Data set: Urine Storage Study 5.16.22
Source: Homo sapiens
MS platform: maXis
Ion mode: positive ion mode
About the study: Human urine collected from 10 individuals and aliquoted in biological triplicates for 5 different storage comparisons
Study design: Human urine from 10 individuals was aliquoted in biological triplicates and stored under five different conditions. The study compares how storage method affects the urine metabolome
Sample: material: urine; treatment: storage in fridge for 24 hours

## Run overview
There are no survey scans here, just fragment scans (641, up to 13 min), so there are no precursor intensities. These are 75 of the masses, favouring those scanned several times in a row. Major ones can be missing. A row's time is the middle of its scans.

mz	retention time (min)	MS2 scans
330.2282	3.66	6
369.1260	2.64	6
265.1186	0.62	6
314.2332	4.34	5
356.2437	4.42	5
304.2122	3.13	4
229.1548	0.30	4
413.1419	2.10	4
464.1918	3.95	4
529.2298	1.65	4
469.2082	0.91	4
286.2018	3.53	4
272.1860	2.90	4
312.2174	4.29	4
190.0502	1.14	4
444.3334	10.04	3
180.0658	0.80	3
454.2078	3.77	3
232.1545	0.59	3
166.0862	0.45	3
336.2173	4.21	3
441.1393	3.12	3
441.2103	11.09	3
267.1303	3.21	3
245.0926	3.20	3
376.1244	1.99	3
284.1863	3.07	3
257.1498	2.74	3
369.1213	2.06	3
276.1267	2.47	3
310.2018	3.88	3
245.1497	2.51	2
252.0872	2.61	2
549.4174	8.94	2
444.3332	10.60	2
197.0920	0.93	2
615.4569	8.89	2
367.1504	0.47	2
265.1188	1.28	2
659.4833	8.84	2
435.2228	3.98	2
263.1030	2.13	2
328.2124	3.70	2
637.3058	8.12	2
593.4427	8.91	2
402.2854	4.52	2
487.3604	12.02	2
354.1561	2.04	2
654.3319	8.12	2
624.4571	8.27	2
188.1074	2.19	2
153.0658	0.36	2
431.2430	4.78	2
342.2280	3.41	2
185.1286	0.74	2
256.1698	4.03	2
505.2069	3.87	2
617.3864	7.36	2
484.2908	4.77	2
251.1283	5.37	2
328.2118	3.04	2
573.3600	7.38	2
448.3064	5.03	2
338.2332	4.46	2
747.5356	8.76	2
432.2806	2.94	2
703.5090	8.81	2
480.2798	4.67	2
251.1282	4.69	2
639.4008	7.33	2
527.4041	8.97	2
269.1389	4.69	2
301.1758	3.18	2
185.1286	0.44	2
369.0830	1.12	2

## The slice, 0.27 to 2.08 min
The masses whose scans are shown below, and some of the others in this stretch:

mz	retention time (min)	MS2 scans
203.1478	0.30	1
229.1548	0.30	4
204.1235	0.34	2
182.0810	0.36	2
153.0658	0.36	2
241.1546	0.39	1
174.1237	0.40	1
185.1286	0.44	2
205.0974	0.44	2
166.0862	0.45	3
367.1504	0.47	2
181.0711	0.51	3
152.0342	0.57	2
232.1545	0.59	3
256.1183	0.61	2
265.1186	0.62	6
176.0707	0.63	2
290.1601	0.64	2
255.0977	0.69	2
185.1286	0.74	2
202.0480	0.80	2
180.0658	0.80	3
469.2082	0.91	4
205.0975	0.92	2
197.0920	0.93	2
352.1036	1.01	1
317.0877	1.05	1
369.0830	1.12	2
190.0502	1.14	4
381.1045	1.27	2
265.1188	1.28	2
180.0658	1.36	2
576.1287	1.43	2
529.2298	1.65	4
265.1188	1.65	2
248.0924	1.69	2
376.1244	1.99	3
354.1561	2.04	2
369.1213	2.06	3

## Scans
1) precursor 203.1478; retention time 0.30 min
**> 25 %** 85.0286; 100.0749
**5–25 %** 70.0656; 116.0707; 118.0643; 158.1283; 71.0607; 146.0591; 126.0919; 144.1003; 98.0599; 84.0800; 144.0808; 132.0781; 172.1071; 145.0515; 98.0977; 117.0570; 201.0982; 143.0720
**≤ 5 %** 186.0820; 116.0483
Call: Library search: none. No formula scored well.

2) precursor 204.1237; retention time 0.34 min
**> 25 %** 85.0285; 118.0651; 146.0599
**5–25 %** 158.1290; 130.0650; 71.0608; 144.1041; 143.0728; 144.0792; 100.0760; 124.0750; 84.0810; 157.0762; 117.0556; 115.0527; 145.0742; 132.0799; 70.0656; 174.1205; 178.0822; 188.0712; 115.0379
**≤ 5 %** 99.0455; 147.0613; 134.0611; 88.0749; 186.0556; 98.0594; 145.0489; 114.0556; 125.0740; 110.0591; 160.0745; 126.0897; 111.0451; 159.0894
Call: Tentative composition C9H18NO4+.
Annotated peaks:
- 70.0656 C4H8N+ (loss of C5H10O4)
- 84.0810 C5H10N+ (loss of C4H8O4)
- 85.0285 C4H5O2+ (loss of C5H13NO2)
- 88.0749 C4H10NO+ (loss of C5H8O3)
- 98.0594 C5H8NO+ (loss of C4H10O3)
- 100.0760 C5H10NO+ (loss of C4H8O3)
- 117.0556 C5H9O3+ (loss of C4H9NO)
- 118.0651 C8H8N+
- 124.0750 C7H10NO+
- 134.0611 C8H8NO+

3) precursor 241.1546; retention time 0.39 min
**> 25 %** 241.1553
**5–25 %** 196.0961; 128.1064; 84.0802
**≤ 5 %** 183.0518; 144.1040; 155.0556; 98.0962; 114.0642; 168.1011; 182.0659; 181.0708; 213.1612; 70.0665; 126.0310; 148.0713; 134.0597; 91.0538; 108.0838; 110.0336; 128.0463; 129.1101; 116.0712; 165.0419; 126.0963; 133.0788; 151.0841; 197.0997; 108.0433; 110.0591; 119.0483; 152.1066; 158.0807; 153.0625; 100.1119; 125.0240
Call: Tentative composition C12H21N2O3+.
Annotated peaks:
- 84.0802 C5H10N+ (loss of C7H11NO3)
- 91.0538 C7H7+ (loss of C5H14N2O3)
- 98.0962 C6H12N+ (loss of C6H9NO3)
- 100.1119 C6H14N+ (loss of C6H7NO3)
- 116.0712 C5H10NO2+ (loss of C7H11NO)
- 119.0483 C8H7O+
- 125.0240 C6H5O3+ (loss of C6H16N2)
- 128.1064 C7H14NO+ (loss of C5H7NO2)
- 152.1066 C9H14NO+ (loss of C3H7NO2)
- 158.0807 C7H12NO3+ (loss of C5H9N)
- 168.1011 C9H14NO2+ (loss of C3H7NO)
- 196.0961 C10H14NO3+ (loss of C2H7N)
- 241.1553 C12H21N2O3+ (precursor)
Ranked candidates:
- N,N-dimethyl-prolyl-proline, C[N+]1(C)CCCC1C(=O)N1CCCC1C(=O)O as [M]+, p=21%
- CN1CCCC(C(=O)N2CCCC2C(=O)O)C1 as [M+H]+, p=3%
- other, p=76%

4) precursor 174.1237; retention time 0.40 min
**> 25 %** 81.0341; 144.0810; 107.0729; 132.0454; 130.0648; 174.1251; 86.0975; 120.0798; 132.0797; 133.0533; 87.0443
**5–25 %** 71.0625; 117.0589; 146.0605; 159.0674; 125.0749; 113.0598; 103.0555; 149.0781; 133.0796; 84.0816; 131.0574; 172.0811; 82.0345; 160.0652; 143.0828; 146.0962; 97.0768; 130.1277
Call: Tentative composition C7H16N3O2+. This spectrum alone may not be enough to confirm it.

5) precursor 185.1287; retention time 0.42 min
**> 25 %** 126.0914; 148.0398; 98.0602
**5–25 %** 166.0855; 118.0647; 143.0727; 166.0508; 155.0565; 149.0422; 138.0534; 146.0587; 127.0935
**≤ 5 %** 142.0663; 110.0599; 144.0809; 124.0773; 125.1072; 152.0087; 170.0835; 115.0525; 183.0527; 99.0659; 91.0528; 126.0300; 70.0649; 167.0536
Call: Likely N-[3-(2-oxopyrrolidin-1-yl)propyl]acetamide, CC(=O)NCCCN1CCCC1=O (C9H16N2O2, [M+H]+).
Annotated peaks:
- 98.0602 C5H8NO+ (loss of C4H9NO)
- 110.0599 C6H8NO+ (loss of C3H9NO)
- 118.0647 C8H8N+
- 126.0914 C7H12NO+ from *CCCN1CCCC1=O
Ranked candidates for C9H16N2O2 [M+H]+:
- N-[3-(2-oxopyrrolidin-1-yl)propyl]acetamide, CC(=O)NCCCN1CCCC1=O, p=73%
- other, p=27%

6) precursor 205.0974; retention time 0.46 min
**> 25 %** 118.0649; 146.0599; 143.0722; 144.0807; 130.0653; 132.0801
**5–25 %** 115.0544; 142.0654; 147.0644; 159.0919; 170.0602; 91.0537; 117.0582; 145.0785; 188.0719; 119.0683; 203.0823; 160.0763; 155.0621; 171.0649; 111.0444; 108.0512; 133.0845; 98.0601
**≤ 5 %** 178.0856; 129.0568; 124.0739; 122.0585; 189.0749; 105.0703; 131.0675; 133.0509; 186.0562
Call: Likely Tryptophan, NC(Cc1c[nH]c2ccccc12)C(=O)O (C11H12N2O2, [M+H]+).
Annotated peaks:
- 91.0537 C7H7+ (loss of C4H6N2O2)
- 98.0601 C5H8NO+ (loss of C6H5NO)
- 111.0444 C6H7O2+ (loss of C5H6N2)
- 115.0544 C9H7+ (loss of C2H6N2O2)
- 117.0582 C8H7N+•
- 118.0649 C8H8N+ from *c1c[nH]c2ccccc12
- 130.0653 C9H8N+ indolylmethyl (quinolinium)
- 132.0801 C9H10N+ from *Cc1c[nH]c2ccccc12
- 142.0654 C10H8N+ (loss of CH5NO2)
- 143.0722 C10H9N+•
- 144.0807 C10H10N+ (loss of CH3NO2)
- 146.0599 C9H8NO+ (loss of C2H5NO)
- 159.0919 C10H11N2+ tryptophan immonium
- 160.0763 C10H10NO+ (loss of CH3NO)
- 170.0602 C11H8NO+ (loss of H2O + NH3)
- 178.0856 C10H12NO2+ (loss of HCN)
Ranked candidates for C11H12N2O2 [M+H]+:
- Tryptophan, NC(Cc1c[nH]c2ccccc12)C(=O)O, p=71%
- other, p=29%

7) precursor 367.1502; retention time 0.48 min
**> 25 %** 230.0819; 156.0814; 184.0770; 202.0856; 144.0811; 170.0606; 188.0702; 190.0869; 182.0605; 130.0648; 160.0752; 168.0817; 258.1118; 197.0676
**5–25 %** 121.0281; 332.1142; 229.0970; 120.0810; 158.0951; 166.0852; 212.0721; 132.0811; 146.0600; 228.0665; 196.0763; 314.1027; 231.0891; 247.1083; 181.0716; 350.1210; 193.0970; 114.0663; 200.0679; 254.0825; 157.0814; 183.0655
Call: Possibly a dimer of the ion at 184.0770. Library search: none. No formula scored well. Low-mass fragments fit 156.0814 C11H10N+, 144.0811 C10H10N+, 132.0811 C9H10N+, 130.0648 C9H8N+, 120.0810 C8H10N+, 114.0663 C4H8N3O+. Often a marker: 130.0648 (indole methylene), 120.0810 (phenylalanine immonium); isomers are possible.

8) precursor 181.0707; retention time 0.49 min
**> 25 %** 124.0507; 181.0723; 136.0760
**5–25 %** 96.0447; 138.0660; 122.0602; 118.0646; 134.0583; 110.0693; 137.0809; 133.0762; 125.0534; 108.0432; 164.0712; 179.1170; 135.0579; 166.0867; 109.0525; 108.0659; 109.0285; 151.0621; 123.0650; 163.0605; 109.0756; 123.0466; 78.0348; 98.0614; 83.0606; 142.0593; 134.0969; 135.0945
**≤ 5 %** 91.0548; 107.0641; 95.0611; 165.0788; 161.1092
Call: Tentative composition C6H13O6+. Some main peaks are unassigned, so the spectrum may be mixed.

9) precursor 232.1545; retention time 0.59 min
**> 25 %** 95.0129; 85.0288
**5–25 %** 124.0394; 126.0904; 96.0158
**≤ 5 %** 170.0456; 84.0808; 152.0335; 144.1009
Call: Composition C11H22NO4+; not identified further. A better scan would help confirm this.
Annotated peaks:
- 85.0288 C4H5O2+ (loss of C7H17NO2)
- 95.0129 C5H3O2+
- 124.0394 C6H6NO2+

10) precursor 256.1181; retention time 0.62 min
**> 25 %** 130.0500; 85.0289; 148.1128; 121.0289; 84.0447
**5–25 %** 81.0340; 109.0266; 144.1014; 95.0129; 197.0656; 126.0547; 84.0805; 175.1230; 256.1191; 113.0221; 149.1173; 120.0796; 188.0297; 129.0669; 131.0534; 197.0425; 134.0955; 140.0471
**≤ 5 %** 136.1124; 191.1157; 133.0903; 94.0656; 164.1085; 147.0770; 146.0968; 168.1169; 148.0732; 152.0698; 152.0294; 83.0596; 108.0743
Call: Tentatively 2-furoylcarnitine, C[N+](C)(C)CC(CC(=O)[O-])OC(=O)c1ccco1 (C12H17NO5, [M+H]+).
Annotated peaks:
- 81.0340 C5H5O+ (loss of C7H13NO4)
- 84.0447 C4H6NO+ (loss of C8H12O4)
- 84.0805 C5H10N+ (loss of C7H8O5)
- 85.0289 C4H5O2+ (loss of C8H13NO3)
- 94.0656 C6H8N+ (loss of C6H10O5)
- 95.0129 C5H3O2+ (loss of C7H15NO3)
- 121.0289 C7H5O2+ (loss of C5H13NO3)
- 126.0547 C6H8NO2+ (loss of C6H10O3)
- 130.0500 C5H8NO3+ (loss of C7H10O2)
- 136.1124 C9H14N+ (loss of C3H4O5)
- 144.1014 C7H14NO2+ (loss of C5H4O3)
- 146.0968 C10H12N+ (loss of C2H6O5)
- 148.1128 C10H14N+ (loss of C2H4O5)
- 256.1191 C12H18NO5+ (precursor)
Ranked candidates for C12H17NO5 [M+H]+:
- 2-furoylcarnitine, C[N+](C)(C)CC(CC(=O)[O-])OC(=O)c1ccco1, p=54%
- other, p=46%

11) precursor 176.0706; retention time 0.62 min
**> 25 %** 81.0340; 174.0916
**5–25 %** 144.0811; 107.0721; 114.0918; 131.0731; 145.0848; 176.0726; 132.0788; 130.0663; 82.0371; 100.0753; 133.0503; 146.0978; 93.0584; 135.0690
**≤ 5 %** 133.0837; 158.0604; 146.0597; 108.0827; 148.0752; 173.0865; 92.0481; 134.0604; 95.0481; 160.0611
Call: Tentative composition C10H10NO2+.
Annotated peaks:
- 81.0340 C5H5O+ (loss of C5H5NO)
- 107.0721 C7H9N+•
- 131.0731 C9H9N+•
- 146.0597 C9H8NO+ (loss of CH2O)
- 158.0604 C10H8NO+ (loss of H2O)
- 176.0726 C10H10NO2+ (precursor)

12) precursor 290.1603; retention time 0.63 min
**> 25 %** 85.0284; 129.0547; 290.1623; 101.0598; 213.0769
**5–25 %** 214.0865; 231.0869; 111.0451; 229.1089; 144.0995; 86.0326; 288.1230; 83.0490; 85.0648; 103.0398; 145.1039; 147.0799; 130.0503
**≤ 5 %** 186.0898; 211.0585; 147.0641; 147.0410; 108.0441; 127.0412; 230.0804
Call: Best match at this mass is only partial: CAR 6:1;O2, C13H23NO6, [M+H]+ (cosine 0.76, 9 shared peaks). Formula candidates: C13H24NO6+ 0.31. Precursor loses C3H9N to 231.0869. Low-mass fragments fit 130.0503 C5H8NO3+, 129.0547 C6H9O3+, 101.0598 C5H9O2+, 85.0648 C5H9O+, 85.0284 C4H5O2+, 83.0490 C5H7O+.

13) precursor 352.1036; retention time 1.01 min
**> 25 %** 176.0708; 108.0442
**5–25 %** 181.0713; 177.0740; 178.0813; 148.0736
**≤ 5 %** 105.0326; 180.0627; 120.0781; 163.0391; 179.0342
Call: Tentative composition C16H18NO8+.
Annotated peaks:
- 105.0326 C7H5O+
- 108.0442 C6H6NO+
- 176.0708 C10H10NO2+ (loss of C6H8O6)
- 181.0713 C6H13O6+ (loss of C10H5NO2)

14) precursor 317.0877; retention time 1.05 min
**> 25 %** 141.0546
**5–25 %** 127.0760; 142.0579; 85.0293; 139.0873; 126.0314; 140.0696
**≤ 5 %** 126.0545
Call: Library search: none. Formula candidates: C14H13N4O5+ 0.08. Precursor loses C6H8O6 to 141.0546. Low-mass fragments fit 141.0546 C7H9O3+, 139.0873 C7H11N2O+, 127.0760 C7H11O2+.

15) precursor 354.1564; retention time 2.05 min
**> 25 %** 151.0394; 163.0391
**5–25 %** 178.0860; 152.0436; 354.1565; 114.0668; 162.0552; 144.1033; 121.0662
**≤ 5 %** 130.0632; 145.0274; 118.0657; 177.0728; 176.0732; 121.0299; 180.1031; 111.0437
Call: Tentative composition C17H24NO7+. A better scan would help confirm this.
Annotated peaks:
- 118.0657 C8H8N+
- 151.0394 C8H7O3+
- 162.0552 C9H8NO2+ (loss of C8H16O5)
- 163.0391 C9H7O3+ (loss of C8H17NO4)
- 178.0860 C10H12NO2+ (loss of C7H12O5)
- 354.1565 C17H24NO7+ (precursor)
Ranked candidates for C17H23NO7 [M+H]+:
- COc1cc(C(=O)CC(=O)OC(CC(=O)[O-])C[N+](C)(C)C)ccc1O (in silico), p=10%
- other, p=90%

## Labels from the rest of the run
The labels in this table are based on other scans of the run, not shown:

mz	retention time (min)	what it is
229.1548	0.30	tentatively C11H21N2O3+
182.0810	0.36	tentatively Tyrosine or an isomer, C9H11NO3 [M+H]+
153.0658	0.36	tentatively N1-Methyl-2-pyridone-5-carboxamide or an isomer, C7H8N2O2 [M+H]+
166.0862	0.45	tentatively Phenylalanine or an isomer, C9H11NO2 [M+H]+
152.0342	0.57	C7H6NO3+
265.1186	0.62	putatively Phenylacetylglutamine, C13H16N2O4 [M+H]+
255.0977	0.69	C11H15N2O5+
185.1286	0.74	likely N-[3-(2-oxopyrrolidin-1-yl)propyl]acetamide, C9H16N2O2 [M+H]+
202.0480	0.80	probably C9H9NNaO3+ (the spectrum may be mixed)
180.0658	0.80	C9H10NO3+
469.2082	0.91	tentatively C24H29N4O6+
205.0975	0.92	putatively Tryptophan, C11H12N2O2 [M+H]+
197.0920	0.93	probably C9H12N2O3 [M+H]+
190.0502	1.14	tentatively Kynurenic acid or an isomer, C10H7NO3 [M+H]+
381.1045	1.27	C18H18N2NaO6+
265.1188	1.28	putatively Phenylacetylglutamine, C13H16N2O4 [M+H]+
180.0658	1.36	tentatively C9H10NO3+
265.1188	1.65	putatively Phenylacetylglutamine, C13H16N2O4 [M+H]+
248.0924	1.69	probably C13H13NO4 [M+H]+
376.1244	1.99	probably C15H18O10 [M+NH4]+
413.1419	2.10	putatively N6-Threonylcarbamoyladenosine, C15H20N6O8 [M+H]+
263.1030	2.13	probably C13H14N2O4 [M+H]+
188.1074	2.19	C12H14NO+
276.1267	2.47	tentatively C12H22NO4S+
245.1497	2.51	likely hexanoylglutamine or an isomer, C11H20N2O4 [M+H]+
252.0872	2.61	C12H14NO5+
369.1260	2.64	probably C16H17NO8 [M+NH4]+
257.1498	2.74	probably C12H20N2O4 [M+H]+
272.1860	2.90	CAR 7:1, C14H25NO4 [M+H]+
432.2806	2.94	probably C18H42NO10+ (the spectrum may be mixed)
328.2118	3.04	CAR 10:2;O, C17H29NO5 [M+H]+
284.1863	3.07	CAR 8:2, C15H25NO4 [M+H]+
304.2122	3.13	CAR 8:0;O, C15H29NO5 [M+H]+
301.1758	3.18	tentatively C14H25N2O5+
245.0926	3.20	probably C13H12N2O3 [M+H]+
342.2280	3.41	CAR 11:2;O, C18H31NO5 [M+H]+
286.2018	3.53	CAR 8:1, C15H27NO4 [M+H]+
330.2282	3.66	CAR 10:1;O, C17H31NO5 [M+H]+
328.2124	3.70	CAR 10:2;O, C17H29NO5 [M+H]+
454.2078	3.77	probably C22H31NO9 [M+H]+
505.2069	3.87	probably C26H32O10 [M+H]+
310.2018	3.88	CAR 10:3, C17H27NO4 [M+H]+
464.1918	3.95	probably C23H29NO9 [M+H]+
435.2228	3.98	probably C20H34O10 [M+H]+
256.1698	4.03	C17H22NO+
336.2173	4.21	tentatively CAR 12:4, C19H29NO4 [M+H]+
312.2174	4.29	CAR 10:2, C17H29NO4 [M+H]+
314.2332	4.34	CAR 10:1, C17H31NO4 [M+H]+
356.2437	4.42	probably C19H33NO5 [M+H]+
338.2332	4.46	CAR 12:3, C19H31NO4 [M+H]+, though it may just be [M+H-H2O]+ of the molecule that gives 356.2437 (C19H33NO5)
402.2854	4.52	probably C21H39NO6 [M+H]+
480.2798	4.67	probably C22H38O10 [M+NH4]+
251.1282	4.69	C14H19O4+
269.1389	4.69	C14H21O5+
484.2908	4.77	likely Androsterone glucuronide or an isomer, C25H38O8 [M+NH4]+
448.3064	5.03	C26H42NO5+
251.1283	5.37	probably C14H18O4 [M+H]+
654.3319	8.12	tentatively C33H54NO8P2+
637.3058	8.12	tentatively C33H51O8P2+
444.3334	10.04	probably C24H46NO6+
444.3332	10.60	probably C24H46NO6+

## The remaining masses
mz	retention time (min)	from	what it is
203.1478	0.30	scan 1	not assigned
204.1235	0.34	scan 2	tentatively C9H18NO4+
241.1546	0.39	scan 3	tentatively C12H21N2O3+
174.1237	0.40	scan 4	tentatively C7H16N3O2+
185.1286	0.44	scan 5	likely N-[3-(2-oxopyrrolidin-1-yl)propyl]acetamide, C9H16N2O2 [M+H]+
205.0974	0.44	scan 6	likely Tryptophan, C11H12N2O2 [M+H]+
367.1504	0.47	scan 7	not assigned
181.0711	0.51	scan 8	tentatively C6H13O6+ (the spectrum may be mixed)
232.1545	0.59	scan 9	probably C11H22NO4+
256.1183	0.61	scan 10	tentatively 2-furoylcarnitine, C12H17NO5 [M+H]+
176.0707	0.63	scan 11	tentatively C10H10NO2+
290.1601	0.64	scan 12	not assigned
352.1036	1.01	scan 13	tentatively C16H18NO8+
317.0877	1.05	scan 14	not assigned
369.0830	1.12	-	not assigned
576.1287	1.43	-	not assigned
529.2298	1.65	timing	probably [2M+H]+ of the molecule that gives 265.1188 (putatively Phenylacetylglutamine)
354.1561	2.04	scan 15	tentatively C17H24NO7+
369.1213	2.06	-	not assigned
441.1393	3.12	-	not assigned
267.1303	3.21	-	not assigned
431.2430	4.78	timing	probably [M+H-2H2O]+ of the molecule that gives 484.2908 (likely Androsterone glucuronide or an isomer)
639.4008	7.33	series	probably an ethoxylated polymer, one of a series 44.026 Da apart in neutral mass
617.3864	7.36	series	probably an ethoxylated polymer, one of a series 44.026 Da apart in neutral mass
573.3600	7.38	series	probably an ethoxylated polymer, one of a series 44.026 Da apart in neutral mass
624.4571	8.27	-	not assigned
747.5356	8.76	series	probably an ethoxylated polymer, one of a series 44.026 Da apart in neutral mass
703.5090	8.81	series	probably an ethoxylated polymer, one of a series 44.026 Da apart in neutral mass
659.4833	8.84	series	probably an ethoxylated polymer, one of a series 44.026 Da apart in neutral mass
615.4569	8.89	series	probably an ethoxylated polymer, one of a series 44.026 Da apart in neutral mass
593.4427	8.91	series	probably an ethoxylated polymer, one of a series 44.026 Da apart in neutral mass
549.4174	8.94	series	probably an ethoxylated polymer, one of a series 44.026 Da apart in neutral mass
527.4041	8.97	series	probably an ethoxylated polymer, one of a series 44.026 Da apart in neutral mass
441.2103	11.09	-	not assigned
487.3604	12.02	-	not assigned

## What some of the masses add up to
- At 1.65 min, 2 masses probably come from one molecule, putatively Phenylacetylglutamine (C13H16N2O4): 265.1188 [M+H]+ and 529.2298 [2M+H]+.
- At 4.77 min, 2 masses probably come from one molecule, likely Androsterone glucuronide or an isomer (C25H38O8): 484.2908 [M+NH4]+ and 431.2430 [M+H-2H2O]+.